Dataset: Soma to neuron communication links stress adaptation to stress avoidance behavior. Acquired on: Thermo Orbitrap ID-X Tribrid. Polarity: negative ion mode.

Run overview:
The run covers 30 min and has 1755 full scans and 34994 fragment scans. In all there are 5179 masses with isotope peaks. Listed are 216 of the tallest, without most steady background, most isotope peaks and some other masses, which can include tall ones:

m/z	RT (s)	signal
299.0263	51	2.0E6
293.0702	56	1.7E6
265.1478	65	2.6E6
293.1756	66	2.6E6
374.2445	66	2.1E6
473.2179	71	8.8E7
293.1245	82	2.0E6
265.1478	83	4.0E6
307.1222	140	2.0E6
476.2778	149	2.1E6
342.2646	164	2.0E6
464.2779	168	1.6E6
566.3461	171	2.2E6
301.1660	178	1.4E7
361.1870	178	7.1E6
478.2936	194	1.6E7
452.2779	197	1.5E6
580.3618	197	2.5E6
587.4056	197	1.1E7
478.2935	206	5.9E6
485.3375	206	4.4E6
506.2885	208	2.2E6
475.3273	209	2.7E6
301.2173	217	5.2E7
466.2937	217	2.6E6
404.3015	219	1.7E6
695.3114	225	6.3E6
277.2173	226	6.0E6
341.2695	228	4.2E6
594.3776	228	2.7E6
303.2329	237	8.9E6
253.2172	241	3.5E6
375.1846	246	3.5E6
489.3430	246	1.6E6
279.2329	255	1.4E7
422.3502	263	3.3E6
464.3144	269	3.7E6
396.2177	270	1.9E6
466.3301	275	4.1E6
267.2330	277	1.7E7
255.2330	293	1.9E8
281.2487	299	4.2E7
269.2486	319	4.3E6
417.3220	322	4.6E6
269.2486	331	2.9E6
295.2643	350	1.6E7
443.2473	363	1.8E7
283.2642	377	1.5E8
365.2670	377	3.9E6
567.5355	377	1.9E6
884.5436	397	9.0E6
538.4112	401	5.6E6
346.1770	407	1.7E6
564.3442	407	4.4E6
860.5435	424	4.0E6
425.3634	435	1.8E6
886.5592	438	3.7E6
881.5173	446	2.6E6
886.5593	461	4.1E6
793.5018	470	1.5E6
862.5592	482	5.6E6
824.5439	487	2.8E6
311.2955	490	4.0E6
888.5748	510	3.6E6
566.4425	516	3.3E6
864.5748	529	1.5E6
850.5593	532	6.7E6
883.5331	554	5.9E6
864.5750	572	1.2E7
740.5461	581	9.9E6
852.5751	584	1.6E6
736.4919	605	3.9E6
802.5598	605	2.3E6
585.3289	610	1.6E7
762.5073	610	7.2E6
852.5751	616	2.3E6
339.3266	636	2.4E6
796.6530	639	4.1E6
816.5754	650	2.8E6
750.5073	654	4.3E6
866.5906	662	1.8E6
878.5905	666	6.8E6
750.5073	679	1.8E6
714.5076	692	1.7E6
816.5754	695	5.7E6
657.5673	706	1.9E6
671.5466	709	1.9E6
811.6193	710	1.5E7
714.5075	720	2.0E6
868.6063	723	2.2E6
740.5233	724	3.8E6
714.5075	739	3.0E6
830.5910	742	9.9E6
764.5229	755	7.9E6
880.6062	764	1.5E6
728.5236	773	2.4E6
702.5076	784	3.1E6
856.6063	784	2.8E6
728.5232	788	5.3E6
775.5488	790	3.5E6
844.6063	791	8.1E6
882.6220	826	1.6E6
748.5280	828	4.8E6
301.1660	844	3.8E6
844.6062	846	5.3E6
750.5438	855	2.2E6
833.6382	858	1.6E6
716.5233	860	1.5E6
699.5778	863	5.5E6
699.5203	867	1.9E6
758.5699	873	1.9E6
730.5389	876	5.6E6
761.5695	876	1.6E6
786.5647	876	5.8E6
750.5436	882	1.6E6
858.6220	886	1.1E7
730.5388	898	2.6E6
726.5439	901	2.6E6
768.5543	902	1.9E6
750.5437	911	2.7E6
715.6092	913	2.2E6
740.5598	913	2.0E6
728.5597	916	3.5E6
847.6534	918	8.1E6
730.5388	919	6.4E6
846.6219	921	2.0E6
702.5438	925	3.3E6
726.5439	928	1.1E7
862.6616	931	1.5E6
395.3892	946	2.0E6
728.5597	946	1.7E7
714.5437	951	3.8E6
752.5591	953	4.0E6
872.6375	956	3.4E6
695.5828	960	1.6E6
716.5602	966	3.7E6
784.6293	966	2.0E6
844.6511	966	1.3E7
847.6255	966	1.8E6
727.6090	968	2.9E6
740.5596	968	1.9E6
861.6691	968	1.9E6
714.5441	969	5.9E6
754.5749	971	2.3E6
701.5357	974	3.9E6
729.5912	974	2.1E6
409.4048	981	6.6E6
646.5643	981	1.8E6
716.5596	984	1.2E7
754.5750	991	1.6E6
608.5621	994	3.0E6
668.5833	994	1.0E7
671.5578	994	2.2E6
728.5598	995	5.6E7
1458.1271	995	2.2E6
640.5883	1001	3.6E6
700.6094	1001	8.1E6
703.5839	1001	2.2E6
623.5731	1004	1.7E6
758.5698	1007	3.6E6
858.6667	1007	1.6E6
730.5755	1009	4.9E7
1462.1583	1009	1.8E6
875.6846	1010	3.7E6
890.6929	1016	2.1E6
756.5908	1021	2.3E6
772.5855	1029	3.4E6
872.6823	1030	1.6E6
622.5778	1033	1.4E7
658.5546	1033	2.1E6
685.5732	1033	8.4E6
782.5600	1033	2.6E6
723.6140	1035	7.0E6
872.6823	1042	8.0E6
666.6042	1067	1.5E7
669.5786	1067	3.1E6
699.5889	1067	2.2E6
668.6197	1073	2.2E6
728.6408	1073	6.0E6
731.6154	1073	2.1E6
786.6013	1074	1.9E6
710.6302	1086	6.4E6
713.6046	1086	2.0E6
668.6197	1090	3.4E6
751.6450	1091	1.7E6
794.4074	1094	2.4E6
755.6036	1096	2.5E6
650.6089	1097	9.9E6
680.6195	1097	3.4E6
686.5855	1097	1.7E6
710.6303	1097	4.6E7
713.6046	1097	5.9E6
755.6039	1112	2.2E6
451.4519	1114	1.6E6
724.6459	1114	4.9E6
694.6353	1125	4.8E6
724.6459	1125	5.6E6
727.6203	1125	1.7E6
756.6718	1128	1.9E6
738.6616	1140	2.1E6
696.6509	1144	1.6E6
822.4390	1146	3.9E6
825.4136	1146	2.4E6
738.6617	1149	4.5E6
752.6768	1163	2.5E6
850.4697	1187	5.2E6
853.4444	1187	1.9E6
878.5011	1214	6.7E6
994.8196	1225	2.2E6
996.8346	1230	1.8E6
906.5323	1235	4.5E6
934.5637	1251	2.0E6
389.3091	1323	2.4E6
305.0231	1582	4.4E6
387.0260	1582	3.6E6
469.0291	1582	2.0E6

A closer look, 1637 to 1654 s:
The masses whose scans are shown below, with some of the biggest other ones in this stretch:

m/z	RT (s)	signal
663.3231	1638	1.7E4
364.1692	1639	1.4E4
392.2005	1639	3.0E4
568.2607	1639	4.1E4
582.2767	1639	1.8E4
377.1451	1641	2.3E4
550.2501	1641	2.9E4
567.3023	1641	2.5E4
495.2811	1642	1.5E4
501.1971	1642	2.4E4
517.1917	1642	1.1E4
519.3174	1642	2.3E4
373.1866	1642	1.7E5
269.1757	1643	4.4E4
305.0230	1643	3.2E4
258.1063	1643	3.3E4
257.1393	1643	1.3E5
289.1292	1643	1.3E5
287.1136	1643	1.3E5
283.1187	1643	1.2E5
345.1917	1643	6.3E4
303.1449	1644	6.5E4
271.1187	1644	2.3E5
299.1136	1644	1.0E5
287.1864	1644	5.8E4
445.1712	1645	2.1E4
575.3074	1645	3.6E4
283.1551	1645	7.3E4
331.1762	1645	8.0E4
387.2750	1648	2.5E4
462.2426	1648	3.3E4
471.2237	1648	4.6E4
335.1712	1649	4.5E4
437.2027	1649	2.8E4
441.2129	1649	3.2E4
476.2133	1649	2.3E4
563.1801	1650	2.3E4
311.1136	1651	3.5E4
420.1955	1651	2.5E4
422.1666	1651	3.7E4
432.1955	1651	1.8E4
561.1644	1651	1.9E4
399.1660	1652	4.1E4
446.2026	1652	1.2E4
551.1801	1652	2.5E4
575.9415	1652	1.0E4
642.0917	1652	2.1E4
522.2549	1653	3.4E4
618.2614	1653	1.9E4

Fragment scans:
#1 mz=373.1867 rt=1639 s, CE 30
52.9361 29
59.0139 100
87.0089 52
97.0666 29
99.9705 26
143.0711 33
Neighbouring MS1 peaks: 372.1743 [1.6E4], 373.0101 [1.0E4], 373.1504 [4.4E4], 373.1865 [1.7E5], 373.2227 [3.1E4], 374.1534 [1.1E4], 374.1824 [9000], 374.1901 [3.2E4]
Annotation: Composition C18H29O8-; not identified further. Confidence 0.98.
Peaks: 59.0139 = C2H3O2-; 87.0089 = C3H3O3-; 97.0666 = C6H9O-; 143.0711 = C7H11O3-

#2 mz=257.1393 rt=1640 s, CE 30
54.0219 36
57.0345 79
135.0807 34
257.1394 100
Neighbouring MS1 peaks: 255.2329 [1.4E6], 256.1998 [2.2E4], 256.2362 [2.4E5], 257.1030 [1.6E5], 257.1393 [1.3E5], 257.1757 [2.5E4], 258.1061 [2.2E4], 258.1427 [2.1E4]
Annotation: Tentative composition C13H21O5-. Confidence 0.73. The spectrum may be mixed.
Peaks: 57.0345 = C3H5O-; 135.0807 = C9H11O- (loss of C4H10O4); 257.1394 = C13H21O5- (precursor)

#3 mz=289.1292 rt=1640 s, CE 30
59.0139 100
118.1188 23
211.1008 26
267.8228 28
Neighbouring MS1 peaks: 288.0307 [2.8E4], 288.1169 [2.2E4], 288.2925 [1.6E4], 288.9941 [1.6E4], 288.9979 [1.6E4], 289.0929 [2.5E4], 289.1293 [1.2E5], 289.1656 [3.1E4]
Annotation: Tentative composition C13H21O7-. Confidence 0.57.
Peaks: 59.0139 = C2H3O2-

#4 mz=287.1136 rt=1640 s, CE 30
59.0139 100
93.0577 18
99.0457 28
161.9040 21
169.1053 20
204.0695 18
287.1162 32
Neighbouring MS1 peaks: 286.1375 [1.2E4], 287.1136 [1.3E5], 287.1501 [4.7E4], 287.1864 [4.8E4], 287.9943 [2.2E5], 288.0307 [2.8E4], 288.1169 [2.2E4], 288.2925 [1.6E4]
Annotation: Composition C13H19O7-; not identified further. This scan alone may not settle the call. Confidence 0.94.
Peaks: 59.0139 = C2H3O2-; 99.0457 = C5H7O2- (loss of C8H12O5); 287.1162 = C13H19O7- (precursor)

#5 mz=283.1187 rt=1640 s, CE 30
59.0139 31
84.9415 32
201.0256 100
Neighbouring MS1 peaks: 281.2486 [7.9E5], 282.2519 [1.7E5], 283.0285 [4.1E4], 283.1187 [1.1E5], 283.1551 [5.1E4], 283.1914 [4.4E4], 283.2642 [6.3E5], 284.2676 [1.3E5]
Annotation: Tentative composition C14H19O6-. This scan alone may not settle the call. The spectrum may be mixed.

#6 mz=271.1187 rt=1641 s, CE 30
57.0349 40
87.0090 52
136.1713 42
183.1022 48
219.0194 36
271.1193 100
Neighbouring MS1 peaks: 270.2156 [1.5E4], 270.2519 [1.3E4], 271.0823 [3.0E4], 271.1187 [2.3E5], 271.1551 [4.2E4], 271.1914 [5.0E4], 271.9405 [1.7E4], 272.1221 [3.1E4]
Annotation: Tentative composition C13H19O6-. Confidence 0.85.
Peaks: 57.0349 = C3H5O-; 87.0090 = C3H3O3- (loss of C10H16O3); 183.1022 = C10H15O3- (loss of C3H4O3); 271.1193 = C13H19O6- (precursor)

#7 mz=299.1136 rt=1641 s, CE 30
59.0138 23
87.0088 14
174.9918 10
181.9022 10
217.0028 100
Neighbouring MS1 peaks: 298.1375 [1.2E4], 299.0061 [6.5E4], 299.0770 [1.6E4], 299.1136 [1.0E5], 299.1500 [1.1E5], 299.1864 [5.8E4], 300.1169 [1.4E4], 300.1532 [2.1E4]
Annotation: Tentative composition C14H19O7-. Another ion of the same compound would help confirm this. Some main peaks are unassigned, so the spectrum may be mixed. The spectrum may be mixed.

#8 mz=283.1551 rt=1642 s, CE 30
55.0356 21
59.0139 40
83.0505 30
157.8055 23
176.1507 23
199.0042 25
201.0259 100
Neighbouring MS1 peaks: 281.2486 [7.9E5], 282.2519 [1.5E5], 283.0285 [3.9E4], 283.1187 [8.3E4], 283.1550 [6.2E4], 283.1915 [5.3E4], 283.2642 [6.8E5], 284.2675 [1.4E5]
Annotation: Tentative composition C15H23O5-. This scan alone may not settle the call. The spectrum may be mixed.

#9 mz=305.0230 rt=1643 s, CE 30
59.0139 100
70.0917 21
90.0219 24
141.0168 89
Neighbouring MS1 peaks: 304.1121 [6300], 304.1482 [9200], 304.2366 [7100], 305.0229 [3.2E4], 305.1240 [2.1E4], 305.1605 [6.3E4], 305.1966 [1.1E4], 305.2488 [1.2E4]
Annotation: Likely salt cluster ion: C8H12O8Na3-. This scan alone may not settle the call. Confidence 0.95. The spectrum may be mixed.

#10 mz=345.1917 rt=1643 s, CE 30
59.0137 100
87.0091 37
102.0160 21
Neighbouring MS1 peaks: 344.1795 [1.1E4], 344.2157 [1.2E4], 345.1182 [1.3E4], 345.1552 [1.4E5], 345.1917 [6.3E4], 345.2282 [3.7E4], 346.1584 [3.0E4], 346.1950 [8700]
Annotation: Tentative composition C17H29O7-. Confidence 0.88. The spectrum may be mixed.
Peaks: 59.0137 = C2H3O2-; 87.0091 = C3H3O3-

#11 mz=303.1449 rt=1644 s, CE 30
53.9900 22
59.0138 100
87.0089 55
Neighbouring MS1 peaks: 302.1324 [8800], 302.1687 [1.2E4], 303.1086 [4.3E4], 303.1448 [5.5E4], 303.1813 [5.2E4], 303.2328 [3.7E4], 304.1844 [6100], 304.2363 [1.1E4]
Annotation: Tentative composition C14H23O7-. Confidence 0.82. The spectrum may be mixed.
Peaks: 59.0138 = C2H3O2-; 87.0089 = C3H3O3-

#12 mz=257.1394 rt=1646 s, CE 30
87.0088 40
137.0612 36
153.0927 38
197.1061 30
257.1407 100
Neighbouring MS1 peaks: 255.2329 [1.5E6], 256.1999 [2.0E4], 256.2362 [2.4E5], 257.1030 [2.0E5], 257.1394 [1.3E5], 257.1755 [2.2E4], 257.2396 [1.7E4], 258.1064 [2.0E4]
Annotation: Composition C13H21O5-; not identified further. Confidence 0.94.
Peaks: 87.0088 = C3H3O3- (loss of C10H18O2); 137.0612 = C8H9O2- (loss of C5H12O3); 153.0927 = C9H13O2- (loss of C4H8O3); 257.1407 = C13H21O5- (precursor)

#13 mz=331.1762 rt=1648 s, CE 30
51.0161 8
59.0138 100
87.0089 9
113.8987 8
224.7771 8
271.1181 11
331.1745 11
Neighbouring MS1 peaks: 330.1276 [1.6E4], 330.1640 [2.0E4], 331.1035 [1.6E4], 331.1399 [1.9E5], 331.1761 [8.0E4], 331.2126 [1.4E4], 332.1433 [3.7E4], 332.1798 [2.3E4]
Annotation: Composition C16H27O7-; not identified further. Confidence 0.98.
Peaks: 59.0138 = C2H3O2-; 87.0089 = C3H3O3-; 271.1181 = C13H19O6- (loss of C3H8O); 331.1745 = C16H27O7- (precursor)

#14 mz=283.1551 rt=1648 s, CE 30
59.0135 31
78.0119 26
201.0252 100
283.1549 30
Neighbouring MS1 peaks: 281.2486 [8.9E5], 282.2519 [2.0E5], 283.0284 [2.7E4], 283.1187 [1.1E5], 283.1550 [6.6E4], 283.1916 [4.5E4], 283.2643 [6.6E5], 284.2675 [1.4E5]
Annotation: Tentative composition C15H23O5-. This scan alone may not settle the call. The spectrum may be mixed.

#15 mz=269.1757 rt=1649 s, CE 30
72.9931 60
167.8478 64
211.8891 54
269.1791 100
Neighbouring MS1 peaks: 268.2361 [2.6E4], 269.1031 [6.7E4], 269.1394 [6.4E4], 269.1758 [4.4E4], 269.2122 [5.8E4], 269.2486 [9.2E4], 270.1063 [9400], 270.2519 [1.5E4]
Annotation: Tentative composition C15H25O4-. The spectrum may be mixed.

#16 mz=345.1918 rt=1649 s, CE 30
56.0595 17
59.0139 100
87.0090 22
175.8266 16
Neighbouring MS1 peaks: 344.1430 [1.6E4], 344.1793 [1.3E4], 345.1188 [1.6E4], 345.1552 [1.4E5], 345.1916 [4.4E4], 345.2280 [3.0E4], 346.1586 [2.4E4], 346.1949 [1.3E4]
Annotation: Tentative composition C17H29O7-. Confidence 0.53. The spectrum may be mixed.
Peaks: 59.0139 = C2H3O2-; 87.0090 = C3H3O3-

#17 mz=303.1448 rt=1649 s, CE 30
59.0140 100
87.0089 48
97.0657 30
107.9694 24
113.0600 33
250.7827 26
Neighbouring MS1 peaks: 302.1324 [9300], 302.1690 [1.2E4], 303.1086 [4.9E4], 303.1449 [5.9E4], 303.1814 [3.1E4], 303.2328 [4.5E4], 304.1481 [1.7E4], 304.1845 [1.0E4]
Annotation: Tentative composition C14H23O7-. Confidence 0.63. The spectrum may be mixed.
Peaks: 59.0140 = C2H3O2-; 87.0089 = C3H3O3-; 97.0657 = C6H9O-; 113.0600 = C6H9O2- (loss of C8H14O5)

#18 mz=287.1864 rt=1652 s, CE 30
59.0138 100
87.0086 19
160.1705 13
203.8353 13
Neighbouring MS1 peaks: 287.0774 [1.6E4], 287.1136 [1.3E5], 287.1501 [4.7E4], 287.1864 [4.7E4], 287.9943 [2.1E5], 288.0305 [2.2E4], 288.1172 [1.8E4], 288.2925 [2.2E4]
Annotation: Composition C15H27O5-; not identified further. Confidence 0.90.
Peaks: 59.0138 = C2H3O2-; 87.0086 = C3H3O3-

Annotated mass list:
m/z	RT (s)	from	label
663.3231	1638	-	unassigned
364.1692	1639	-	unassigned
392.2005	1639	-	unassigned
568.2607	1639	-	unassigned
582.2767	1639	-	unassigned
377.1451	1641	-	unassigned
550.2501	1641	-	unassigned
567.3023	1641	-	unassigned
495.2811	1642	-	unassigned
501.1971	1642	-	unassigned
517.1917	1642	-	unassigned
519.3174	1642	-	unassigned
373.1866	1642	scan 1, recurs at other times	C18H29O8- (perhaps background, or a peak's tail)
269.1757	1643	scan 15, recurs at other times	tentatively C15H25O4- (the spectrum may be mixed) (perhaps background, or a peak's tail)
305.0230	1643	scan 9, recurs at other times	probably a salt cluster ion (perhaps background, or a peak's tail)
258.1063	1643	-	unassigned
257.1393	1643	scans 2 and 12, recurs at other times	tentatively C13H21O5- (the spectrum may be mixed) (perhaps background, or a peak's tail)
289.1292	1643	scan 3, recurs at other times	tentatively C13H21O7- (perhaps background, or a peak's tail)
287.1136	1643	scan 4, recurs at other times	probably C13H19O7- (perhaps background, or a peak's tail)
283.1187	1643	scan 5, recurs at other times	tentatively C14H19O6- (the spectrum may be mixed) (perhaps background, or a peak's tail)
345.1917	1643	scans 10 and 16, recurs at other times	tentatively C17H29O7- (the spectrum may be mixed) (perhaps background, or a peak's tail)
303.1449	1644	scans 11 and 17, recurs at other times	tentatively C14H23O7- (the spectrum may be mixed) (perhaps background, or a peak's tail)
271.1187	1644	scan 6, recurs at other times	tentatively C13H19O6- (perhaps background, or a peak's tail)
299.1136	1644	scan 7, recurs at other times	tentatively C14H19O7- (the spectrum may be mixed) (perhaps background, or a peak's tail)
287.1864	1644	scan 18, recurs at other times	C15H27O5- (perhaps background, or a peak's tail)
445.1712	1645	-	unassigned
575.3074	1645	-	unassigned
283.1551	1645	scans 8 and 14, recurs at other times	tentatively C15H23O5- (the spectrum may be mixed) (perhaps background, or a peak's tail)
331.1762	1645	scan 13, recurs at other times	C16H27O7- (perhaps background, or a peak's tail)
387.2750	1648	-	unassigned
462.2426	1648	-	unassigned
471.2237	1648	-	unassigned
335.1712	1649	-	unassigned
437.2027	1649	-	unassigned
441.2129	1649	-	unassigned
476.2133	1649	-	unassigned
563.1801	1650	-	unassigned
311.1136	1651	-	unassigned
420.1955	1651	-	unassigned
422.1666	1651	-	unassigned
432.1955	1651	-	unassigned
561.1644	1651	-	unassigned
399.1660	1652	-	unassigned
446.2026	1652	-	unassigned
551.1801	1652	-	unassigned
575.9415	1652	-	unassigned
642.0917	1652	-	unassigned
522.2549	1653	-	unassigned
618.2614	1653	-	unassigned